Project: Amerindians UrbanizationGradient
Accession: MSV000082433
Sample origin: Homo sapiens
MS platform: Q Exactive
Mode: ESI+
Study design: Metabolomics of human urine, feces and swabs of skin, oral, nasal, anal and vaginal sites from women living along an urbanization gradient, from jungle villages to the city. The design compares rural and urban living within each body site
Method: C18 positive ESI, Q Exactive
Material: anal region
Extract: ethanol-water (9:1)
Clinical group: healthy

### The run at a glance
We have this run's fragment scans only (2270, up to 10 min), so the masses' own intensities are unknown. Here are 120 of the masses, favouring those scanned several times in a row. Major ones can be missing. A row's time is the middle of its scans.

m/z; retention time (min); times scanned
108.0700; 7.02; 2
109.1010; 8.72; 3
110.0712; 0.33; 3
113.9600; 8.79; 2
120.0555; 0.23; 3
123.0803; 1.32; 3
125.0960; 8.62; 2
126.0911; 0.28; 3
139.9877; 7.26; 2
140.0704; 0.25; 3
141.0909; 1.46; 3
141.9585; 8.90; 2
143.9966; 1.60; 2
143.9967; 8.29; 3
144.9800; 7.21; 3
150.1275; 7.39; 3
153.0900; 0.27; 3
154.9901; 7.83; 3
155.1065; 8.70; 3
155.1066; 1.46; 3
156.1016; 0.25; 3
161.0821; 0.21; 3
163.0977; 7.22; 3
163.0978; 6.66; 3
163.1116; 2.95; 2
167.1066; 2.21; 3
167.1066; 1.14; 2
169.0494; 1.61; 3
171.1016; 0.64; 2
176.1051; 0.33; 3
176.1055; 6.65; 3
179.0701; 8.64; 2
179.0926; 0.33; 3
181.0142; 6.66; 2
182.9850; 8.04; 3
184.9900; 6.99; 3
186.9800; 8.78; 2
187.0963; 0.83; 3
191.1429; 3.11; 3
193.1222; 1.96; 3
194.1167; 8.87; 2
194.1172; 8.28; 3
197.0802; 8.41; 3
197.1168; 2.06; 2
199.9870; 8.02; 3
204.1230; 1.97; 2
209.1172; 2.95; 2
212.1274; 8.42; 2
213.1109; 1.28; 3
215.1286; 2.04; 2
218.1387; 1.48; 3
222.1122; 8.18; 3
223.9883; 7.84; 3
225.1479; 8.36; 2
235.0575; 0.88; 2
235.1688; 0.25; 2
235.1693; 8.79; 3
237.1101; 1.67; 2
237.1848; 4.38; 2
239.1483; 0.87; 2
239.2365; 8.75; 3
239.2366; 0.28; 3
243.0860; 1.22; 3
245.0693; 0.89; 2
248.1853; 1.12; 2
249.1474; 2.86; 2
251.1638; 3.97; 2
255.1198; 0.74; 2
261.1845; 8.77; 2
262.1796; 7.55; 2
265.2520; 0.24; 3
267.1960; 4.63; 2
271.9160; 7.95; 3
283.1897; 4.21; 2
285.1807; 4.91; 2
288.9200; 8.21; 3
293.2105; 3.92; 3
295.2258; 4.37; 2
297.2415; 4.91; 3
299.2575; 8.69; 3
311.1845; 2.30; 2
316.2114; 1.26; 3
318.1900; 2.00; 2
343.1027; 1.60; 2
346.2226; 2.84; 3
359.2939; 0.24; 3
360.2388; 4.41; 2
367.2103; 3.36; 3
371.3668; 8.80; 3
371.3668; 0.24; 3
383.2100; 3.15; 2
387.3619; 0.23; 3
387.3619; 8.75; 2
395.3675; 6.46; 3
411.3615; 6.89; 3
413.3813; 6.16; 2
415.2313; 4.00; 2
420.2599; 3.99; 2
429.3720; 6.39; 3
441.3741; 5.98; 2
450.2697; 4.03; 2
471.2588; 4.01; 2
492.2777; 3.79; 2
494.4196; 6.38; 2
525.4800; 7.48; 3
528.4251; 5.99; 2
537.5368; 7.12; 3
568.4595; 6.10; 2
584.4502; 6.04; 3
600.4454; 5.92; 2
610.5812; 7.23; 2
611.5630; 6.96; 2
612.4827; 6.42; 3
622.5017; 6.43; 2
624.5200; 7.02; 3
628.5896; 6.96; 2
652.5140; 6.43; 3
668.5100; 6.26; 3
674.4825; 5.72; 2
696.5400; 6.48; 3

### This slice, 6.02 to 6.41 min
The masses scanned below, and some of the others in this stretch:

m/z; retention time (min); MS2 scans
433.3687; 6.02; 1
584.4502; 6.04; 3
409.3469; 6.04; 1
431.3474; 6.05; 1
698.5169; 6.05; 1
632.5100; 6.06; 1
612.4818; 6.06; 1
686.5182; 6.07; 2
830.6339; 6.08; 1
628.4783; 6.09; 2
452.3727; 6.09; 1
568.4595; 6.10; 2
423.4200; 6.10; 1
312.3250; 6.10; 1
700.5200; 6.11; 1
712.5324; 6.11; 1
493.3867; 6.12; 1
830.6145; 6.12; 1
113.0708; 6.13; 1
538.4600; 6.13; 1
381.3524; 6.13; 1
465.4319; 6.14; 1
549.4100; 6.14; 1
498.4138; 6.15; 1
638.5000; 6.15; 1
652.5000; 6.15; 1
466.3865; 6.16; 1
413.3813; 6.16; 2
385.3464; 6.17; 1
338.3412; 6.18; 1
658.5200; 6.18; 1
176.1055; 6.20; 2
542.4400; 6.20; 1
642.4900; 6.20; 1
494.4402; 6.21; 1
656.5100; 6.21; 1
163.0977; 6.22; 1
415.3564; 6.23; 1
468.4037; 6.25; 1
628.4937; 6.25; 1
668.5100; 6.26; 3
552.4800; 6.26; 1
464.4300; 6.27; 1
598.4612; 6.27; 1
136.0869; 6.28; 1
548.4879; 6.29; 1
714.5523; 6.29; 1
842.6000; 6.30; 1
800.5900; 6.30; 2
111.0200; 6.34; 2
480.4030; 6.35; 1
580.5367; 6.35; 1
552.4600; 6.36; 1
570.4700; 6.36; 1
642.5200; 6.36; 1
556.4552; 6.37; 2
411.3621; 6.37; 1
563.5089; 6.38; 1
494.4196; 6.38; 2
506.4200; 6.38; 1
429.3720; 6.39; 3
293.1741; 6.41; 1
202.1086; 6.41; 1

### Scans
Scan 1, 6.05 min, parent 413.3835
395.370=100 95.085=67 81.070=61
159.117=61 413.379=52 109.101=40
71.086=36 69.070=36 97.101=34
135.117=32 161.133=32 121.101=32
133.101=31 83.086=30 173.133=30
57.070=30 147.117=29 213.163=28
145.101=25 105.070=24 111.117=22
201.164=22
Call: By mass alone: 173.133 C13H17+, 161.133 C12H17+, 159.117 C12H15+, 147.117 C11H15+, 145.101 C11H13+, 135.117 C10H15+, 111.117 C8H15+, 109.101 C8H13+, 105.070 C8H9+, 97.101 C7H13+, 95.085 C7H11+, 83.086 C6H11+, 81.070 C6H9+, 71.086 C5H11+, 69.070 C5H9+, 57.070 C4H9+.

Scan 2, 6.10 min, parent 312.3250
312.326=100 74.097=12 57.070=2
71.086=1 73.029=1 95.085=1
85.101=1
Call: Tentatively N,N-diethylhexadecanamide, CCCCCCCCCCCCCCCC(=O)N(CC)CC or a related isomer (C20H41NO, [M+H]+). Confidence 0.52. Likely class: Fatty Acyls.
Assigned peaks:
57.070 C4H9+
71.086 C5H11+
74.097 C4H12N+
85.101 C6H13+
95.085 C7H11+
312.326 C20H42NO+ (precursor)
Chance of each structure for C20H41NO [M+H]+:
0.40 N,N-diethylhexadecanamide, CCCCCCCCCCCCCCCC(=O)N(CC)CC
0.60 not listed

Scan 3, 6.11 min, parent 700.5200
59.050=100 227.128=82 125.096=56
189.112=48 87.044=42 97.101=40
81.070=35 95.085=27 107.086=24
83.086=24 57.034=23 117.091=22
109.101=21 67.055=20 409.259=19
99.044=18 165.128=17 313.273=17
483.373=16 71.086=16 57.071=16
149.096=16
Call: By mass alone: 165.128 C11H17O+, 149.096 C10H13O+, 109.101 C8H13+, 107.086 C8H11+, 99.044 C5H7O2+, 97.101 C7H13+, 95.085 C7H11+, 87.044 C4H7O2+, 83.086 C6H11+, 81.070 C6H9+, 71.086 C5H11+, 67.055 C5H7+, 59.050 C3H7O+, 57.071 C4H9+, 57.034 C3H5O+.

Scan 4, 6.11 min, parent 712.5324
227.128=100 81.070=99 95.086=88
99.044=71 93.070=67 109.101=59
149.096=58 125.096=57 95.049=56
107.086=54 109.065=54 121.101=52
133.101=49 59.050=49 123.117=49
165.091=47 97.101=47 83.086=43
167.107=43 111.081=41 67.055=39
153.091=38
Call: Formula candidates: C40H74NO9+ 0.37. By mass alone: 149.096 C10H13O+, 123.117 C9H15+, 111.081 C7H11O+, 109.101 C8H13+, 107.086 C8H11+, 97.101 C7H13+, 95.086 C7H11+, 93.070 C7H9+, 83.086 C6H11+, 81.070 C6H9+, 67.055 C5H7+, 59.050 C3H7O+.

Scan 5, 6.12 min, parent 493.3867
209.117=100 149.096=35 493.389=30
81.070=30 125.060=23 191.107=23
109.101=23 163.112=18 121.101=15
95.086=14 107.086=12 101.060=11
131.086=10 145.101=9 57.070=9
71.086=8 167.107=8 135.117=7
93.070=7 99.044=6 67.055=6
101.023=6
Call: Best ion formula, uncertain: C30H53O5+. Another ion of the same compound would help confirm this. Confidence 0.60.
Assigned peaks:
57.070 C4H9+
67.055 C5H7+
71.086 C5H11+
81.070 C6H9+
93.070 C7H9+
95.086 C7H11+
99.044 C5H7O2+
101.023 C4H5O3+
101.060 C5H9O2+
107.086 C8H11+
109.101 C8H13+
125.060 C7H9O2+
131.086 C10H11+
135.117 C10H15+
145.101 C11H13+
149.096 C10H13O+
163.112 C11H15O+
167.107 C10H15O2+
191.107 C12H15O2+
209.117 C12H17O3+
493.389 C30H53O5+ (precursor)

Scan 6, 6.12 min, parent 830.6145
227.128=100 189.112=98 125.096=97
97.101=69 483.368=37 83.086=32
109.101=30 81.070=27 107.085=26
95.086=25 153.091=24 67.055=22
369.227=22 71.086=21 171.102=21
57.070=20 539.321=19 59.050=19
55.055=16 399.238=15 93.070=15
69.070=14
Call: Best ion formula, uncertain: C42H88NO14+. A better scan would help confirm this. Confidence 0.72.
Assigned peaks:
55.055 C4H7+
57.070 C4H9+
59.050 C3H7O+
67.055 C5H7+
69.070 C5H9+
71.086 C5H11+
81.070 C6H9+
83.086 C6H11+
93.070 C7H9+
95.086 C7H11+
97.101 C7H13+
107.085 C8H11+
109.101 C8H13+
153.091 C9H13O2+
171.102 C9H15O3+
189.112 C9H17O4+
227.128 C12H19O4+
369.227 C20H33O6+
399.238 C21H35O7+
Chance of each structure for C42H84O14 [M+NH4]+:
0.45 CCCCCCCCCCCCCCCCCC(=O)OCCOCCOCCOCCOCCOCCOCCOCCOCCOCCOCCOCCO
0.55 not listed

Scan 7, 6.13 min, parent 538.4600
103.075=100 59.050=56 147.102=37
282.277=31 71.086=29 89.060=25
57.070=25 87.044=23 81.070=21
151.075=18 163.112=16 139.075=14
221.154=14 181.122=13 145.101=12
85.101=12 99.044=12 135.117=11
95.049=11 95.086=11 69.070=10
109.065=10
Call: By mass alone: 145.101 C11H13+, 135.117 C10H15+, 103.075 C5H11O2+, 99.044 C5H7O2+, 95.086 C7H11+, 95.049 C6H7O+, 89.060 C4H9O2+, 87.044 C4H7O2+, 85.101 C6H13+, 81.070 C6H9+, 71.086 C5H11+, 69.070 C5H9+, 59.050 C3H7O+, 57.070 C4H9+. Possible markers: 89.060 (polyethylene glycol unit).

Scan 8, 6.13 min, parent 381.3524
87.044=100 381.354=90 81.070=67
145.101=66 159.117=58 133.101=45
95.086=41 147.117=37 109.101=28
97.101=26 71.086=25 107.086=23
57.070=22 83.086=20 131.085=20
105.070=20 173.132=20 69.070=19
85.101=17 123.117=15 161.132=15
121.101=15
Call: By mass alone: 173.132 C13H17+, 161.132 C12H17+, 159.117 C12H15+, 147.117 C11H15+, 145.101 C11H13+, 131.085 C10H11+, 123.117 C9H15+, 109.101 C8H13+, 107.086 C8H11+, 105.070 C8H9+, 97.101 C7H13+, 95.086 C7H11+, 87.044 C4H7O2+, 85.101 C6H13+, 83.086 C6H11+, 81.070 C6H9+, 71.086 C5H11+, 69.070 C5H9+, 57.070 C4H9+.

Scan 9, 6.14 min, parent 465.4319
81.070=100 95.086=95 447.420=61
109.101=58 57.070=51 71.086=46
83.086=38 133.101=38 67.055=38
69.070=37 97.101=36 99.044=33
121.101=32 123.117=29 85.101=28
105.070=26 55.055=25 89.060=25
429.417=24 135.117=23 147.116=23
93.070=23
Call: Best ion formula, uncertain: C30H57O3+. A better scan would help confirm this. Confidence 0.80.
Assigned peaks:
55.055 C4H7+
57.070 C4H9+
67.055 C5H7+
69.070 C5H9+
71.086 C5H11+
81.070 C6H9+
83.086 C6H11+
85.101 C6H13+
93.070 C7H9+
95.086 C7H11+
97.101 C7H13+
99.044 C5H7O2+
105.070 C8H9+
109.101 C8H13+
123.117 C9H15+
135.117 C10H15+
147.116 C11H15+
447.420 C30H55O2+ (H2O lost)

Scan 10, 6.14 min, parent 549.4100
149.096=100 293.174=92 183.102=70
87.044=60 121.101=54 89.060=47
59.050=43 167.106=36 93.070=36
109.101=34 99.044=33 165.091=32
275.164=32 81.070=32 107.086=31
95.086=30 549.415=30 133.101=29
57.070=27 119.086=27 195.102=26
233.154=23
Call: Formula candidates: C28H57N2O8+ 0.39. By mass alone: 149.096 C10H13O+, 119.086 C9H11+, 109.101 C8H13+, 107.086 C8H11+, 99.044 C5H7O2+, 95.086 C7H11+, 93.070 C7H9+, 89.060 C4H9O2+, 87.044 C4H7O2+, 81.070 C6H9+, 59.050 C3H7O+, 57.070 C4H9+. Possible markers: 89.060 (polyethylene glycol unit).

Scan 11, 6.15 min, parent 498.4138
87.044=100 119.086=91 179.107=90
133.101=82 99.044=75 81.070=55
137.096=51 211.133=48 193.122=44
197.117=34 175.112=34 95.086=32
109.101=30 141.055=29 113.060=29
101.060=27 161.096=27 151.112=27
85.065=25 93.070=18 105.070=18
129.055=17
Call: Best ion formula, uncertain: C29H56NO5+. Another ion of the same compound would help confirm this. Confidence 0.65.
Assigned peaks:
81.070 C6H9+
85.065 C5H9O+
87.044 C4H7O2+
93.070 C7H9+
95.086 C7H11+
99.044 C5H7O2+
101.060 C5H9O2+
105.070 C8H9+
109.101 C8H13+
113.060 C6H9O2+
119.086 C9H11+
129.055 C6H9O3+
137.096 C9H13O+
141.055 C7H9O3+
151.112 C10H15O+
161.096 C11H13O+
175.112 C12H15O+
179.107 C11H15O2+
193.122 C12H17O2+
197.117 C11H17O3+
211.133 C12H19O3+

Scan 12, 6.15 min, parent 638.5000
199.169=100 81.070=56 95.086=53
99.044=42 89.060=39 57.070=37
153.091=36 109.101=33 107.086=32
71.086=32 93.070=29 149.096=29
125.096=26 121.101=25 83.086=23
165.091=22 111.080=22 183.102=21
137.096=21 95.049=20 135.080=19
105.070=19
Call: Best ion formula, uncertain: C37H68NO7+. Another ion of the same compound would help confirm this. Confidence 0.69.
Assigned peaks:
57.070 C4H9+
71.086 C5H11+
81.070 C6H9+
83.086 C6H11+
93.070 C7H9+
95.049 C6H7O+
95.086 C7H11+
99.044 C5H7O2+
105.070 C8H9+
107.086 C8H11+
109.101 C8H13+
111.080 C7H11O+
137.096 C9H13O+
149.096 C10H13O+
153.091 C9H13O2+
165.091 C10H13O2+
183.102 C10H15O3+
199.169 C12H23O2+

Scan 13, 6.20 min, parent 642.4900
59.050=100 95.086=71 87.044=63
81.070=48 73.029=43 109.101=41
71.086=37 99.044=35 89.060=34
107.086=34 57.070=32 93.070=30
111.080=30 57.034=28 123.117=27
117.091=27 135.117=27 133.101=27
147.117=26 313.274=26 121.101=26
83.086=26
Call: Formula candidates: C36H68NO8+ 0.12. By mass alone: 147.117 C11H15+, 135.117 C10H15+, 123.117 C9H15+, 109.101 C8H13+, 107.086 C8H11+, 99.044 C5H7O2+, 95.086 C7H11+, 93.070 C7H9+, 89.060 C4H9O2+, 87.044 C4H7O2+, 83.086 C6H11+, 81.070 C6H9+, 73.029 C3H5O2+, 71.086 C5H11+, 59.050 C3H7O+, 57.070 C4H9+, 57.034 C3H5O+. Possible markers: 89.060 (polyethylene glycol unit).

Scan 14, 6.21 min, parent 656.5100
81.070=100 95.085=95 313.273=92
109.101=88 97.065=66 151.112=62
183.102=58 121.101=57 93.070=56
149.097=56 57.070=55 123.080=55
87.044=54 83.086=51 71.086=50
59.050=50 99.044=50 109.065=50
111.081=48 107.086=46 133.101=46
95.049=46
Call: C37H70NO8+; most likely C37H66O8 as [M+NH4]+. No structure assigned. Confidence 0.95. Likely class: Fatty Acyls.
Assigned peaks:
57.070 C4H9+
59.050 C3H7O+
71.086 C5H11+
81.070 C6H9+
83.086 C6H11+
87.044 C4H7O2+
93.070 C7H9+
95.049 C6H7O+
95.085 C7H11+
97.065 C6H9O+
99.044 C5H7O2+
107.086 C8H11+
109.065 C7H9O+
109.101 C8H13+
111.081 C7H11O+
149.097 C10H13O+
151.112 C10H15O+
183.102 C10H15O3+
313.273 C19H37O3+

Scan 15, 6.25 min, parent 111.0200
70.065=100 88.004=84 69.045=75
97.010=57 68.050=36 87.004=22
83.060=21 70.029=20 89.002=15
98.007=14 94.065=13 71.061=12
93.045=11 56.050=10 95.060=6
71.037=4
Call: Unassigned.

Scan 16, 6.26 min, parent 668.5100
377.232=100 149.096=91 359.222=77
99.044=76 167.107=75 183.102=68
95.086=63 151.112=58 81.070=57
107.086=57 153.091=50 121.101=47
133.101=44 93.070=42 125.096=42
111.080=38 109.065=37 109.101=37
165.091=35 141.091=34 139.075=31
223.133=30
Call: C38H70NO8+; most likely C38H66O8 as [M+NH4]+. No structure assigned. Confidence 0.78.
Assigned peaks:
81.070 C6H9+
93.070 C7H9+
95.086 C7H11+
99.044 C5H7O2+
107.086 C8H11+
109.065 C7H9O+
109.101 C8H13+
111.080 C7H11O+
139.075 C8H11O2+
141.091 C8H13O2+
149.096 C10H13O+
151.112 C10H15O+
153.091 C9H13O2+
165.091 C10H13O2+
167.107 C10H15O2+
183.102 C10H15O3+
223.133 C13H19O3+
359.222 C22H31O4+

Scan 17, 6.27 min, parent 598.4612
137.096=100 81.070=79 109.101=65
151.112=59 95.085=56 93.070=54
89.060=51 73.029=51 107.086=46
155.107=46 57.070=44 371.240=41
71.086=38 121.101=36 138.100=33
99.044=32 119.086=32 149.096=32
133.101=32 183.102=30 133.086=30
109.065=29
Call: By mass alone: 119.086 C9H11+, 109.101 C8H13+, 107.086 C8H11+, 99.044 C5H7O2+, 95.085 C7H11+, 93.070 C7H9+, 89.060 C4H9O2+, 81.070 C6H9+, 73.029 C3H5O2+, 71.086 C5H11+, 57.070 C4H9+. Possible markers: 89.060 (polyethylene glycol unit).

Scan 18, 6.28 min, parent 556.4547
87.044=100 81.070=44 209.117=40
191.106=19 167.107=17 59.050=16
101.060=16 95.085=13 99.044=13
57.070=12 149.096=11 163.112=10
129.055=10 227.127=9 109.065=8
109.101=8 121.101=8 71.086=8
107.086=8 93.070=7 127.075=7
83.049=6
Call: C32H62NO6+; most likely C32H58O6 as [M+NH4]+. No structure assigned. Confidence 0.84.
Assigned peaks:
57.070 C4H9+
59.050 C3H7O+
71.086 C5H11+
81.070 C6H9+
83.049 C5H7O+
87.044 C4H7O2+
93.070 C7H9+
95.085 C7H11+
99.044 C5H7O2+
101.060 C5H9O2+
107.086 C8H11+
109.065 C7H9O+
109.101 C8H13+
127.075 C7H11O2+
129.055 C6H9O3+
149.096 C10H13O+
163.112 C11H15O+
167.107 C10H15O2+
191.106 C12H15O2+
209.117 C12H17O3+
227.127 C12H19O4+

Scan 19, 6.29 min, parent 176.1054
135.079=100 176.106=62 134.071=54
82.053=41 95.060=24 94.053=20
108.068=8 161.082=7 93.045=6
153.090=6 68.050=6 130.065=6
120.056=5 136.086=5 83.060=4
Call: By mass alone: 134.071 C7H8N3+, 130.065 C9H8N+, 120.056 C6H6N3+, 68.050 C4H6N+.

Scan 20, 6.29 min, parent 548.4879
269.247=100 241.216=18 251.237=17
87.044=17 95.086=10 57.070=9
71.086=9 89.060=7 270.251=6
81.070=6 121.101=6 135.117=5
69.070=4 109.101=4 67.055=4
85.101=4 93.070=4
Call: Formula candidates: C31H66NO6+ 0.60. Top candidate: [M+NH4]+ of C31H62O6. Assuming C31H66NO6+: fragment formulas: 269.247 C17H33O2+, 251.237 C17H31O+, 241.216 C15H29O2+, 135.117 C10H15+, 109.101 C8H13+, 95.086 C7H11+, 93.070 C7H9+, 87.044 C4H7O2+, 85.101 C6H13+, 81.070 C6H9+, 71.086 C5H11+, 69.070 C5H9+, 67.055 C5H7+, 57.070 C4H9+.

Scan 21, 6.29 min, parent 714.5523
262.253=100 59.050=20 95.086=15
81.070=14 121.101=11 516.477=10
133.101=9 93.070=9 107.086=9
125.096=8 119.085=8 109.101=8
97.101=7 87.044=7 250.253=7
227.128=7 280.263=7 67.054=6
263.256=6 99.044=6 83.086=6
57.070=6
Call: A weak lead: HexCer 34:2;O3, C40H75NO9, [M+H]+. Confidence 0.61.
Assigned peaks:
57.070 C4H9+
59.050 C3H7O+
67.054 C5H7+
81.070 C6H9+
83.086 C6H11+
87.044 C4H7O2+
93.070 C7H9+
95.086 C7H11+
97.101 C7H13+
99.044 C5H7O2+
107.086 C8H11+
109.101 C8H13+
119.085 C9H11+
227.128 C12H19O4+
250.253 C17H32N+
262.253 C18H32N+
280.263 C18H34NO+
516.477 C34H62NO2+

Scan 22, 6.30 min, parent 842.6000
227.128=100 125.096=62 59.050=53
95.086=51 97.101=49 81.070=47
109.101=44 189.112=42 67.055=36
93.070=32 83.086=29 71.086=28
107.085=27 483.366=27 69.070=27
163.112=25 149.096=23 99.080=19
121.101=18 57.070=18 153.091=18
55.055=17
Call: By mass alone: 163.112 C11H15O+, 109.101 C8H13+, 107.085 C8H11+, 97.101 C7H13+, 95.086 C7H11+, 93.070 C7H9+, 83.086 C6H11+, 81.070 C6H9+, 71.086 C5H11+, 69.070 C5H9+, 67.055 C5H7+, 59.050 C3H7O+, 57.070 C4H9+, 55.055 C4H7+.

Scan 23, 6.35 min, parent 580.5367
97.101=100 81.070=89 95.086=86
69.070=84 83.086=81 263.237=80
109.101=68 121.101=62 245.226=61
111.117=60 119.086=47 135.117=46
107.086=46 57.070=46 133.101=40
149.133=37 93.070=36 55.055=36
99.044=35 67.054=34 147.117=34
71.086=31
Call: By mass alone: 149.133 C11H17+, 147.117 C11H15+, 135.117 C10H15+, 119.086 C9H11+, 111.117 C8H15+, 109.101 C8H13+, 107.086 C8H11+, 99.044 C5H7O2+, 97.101 C7H13+, 95.086 C7H11+, 93.070 C7H9+, 83.086 C6H11+, 81.070 C6H9+, 71.086 C5H11+, 69.070 C5H9+, 67.054 C5H7+, 57.070 C4H9+, 55.055 C4H7+.

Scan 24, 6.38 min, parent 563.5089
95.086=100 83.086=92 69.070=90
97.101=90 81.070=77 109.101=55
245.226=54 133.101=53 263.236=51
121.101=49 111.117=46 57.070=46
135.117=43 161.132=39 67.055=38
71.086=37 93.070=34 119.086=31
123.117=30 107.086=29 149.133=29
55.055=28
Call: By mass alone: 161.132 C12H17+, 149.133 C11H17+, 135.117 C10H15+, 123.117 C9H15+, 119.086 C9H11+, 111.117 C8H15+, 109.101 C8H13+, 107.086 C8H11+, 97.101 C7H13+, 95.086 C7H11+, 93.070 C7H9+, 83.086 C6H11+, 81.070 C6H9+, 71.086 C5H11+, 69.070 C5H9+, 67.055 C5H7+, 57.070 C4H9+, 55.055 C4H7+.

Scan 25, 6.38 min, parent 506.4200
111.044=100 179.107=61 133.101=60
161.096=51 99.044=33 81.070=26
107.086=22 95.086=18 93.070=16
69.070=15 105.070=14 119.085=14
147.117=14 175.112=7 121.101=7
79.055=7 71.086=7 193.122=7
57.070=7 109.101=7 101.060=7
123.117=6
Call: Best ion formula, uncertain: C31H56NO4+. Confidence 0.77.
Assigned peaks:
57.070 C4H9+
69.070 C5H9+
71.086 C5H11+
79.055 C6H7+
81.070 C6H9+
93.070 C7H9+
95.086 C7H11+
99.044 C5H7O2+
101.060 C5H9O2+
105.070 C8H9+
107.086 C8H11+
109.101 C8H13+
111.044 C6H7O2+
119.085 C9H11+
123.117 C9H15+
147.117 C11H15+
161.096 C11H13O+
175.112 C12H15O+
179.107 C11H15O2+
193.122 C12H17O2+

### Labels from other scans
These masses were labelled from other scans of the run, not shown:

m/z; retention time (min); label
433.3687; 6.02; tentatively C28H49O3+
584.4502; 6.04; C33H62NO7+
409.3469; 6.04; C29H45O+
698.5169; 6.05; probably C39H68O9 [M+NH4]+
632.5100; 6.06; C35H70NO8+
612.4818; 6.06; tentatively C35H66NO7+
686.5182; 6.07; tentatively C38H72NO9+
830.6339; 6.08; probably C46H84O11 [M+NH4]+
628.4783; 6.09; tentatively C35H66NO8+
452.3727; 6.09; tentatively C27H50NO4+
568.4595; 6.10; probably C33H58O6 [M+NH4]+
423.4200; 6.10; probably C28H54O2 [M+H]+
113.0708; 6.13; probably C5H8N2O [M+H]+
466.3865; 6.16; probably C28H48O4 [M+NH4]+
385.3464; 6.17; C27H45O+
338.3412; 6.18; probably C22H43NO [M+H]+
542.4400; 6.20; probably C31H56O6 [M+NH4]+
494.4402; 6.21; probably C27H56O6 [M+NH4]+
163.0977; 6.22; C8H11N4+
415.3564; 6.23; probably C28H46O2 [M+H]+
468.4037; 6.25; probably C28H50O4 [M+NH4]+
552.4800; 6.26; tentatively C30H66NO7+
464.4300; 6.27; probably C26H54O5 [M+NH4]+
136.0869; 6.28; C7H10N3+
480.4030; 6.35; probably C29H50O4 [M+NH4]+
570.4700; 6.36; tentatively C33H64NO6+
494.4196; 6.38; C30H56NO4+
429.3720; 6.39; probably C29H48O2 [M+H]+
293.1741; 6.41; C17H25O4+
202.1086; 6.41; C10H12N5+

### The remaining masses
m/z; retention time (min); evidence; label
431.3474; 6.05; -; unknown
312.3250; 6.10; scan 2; tentatively N,N-diethylhexadecanamide or an isomer, C20H41NO [M+H]+, usually a lab contaminant
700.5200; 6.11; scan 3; unknown
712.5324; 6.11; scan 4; unknown
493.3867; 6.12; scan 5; tentatively C30H53O5+
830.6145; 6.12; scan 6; tentatively C42H88NO14+
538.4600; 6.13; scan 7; unknown
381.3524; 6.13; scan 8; unknown
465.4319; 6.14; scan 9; tentatively C30H57O3+
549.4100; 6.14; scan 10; unknown
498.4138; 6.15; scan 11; tentatively C29H56NO5+
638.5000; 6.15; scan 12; tentatively C37H68NO7+
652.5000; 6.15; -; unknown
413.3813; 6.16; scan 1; unknown
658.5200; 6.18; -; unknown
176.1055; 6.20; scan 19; unknown
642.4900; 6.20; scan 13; unknown
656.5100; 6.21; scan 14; probably C37H66O8 [M+NH4]+
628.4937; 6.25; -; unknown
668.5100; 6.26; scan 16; probably C38H66O8 [M+NH4]+
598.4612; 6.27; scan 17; unknown
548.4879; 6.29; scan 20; unknown
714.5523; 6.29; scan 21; tentatively HexCer 34:2;O3, C40H75NO9 [M+H]+
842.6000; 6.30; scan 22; unknown
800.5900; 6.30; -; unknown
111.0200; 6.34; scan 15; unknown
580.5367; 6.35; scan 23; unknown
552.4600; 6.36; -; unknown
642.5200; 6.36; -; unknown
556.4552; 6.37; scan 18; probably C32H58O6 [M+NH4]+
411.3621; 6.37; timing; probably [M+H-H2O]+ of the molecule that gives 429.3720 (C29H48O2)
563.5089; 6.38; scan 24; unknown
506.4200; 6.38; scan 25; tentatively C31H56NO4+

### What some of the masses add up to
- At 6.39 min, 2 masses probably come from one molecule, C29H48O2: 429.3720 [M+H]+ and 411.3621 [M+H-H2O]+.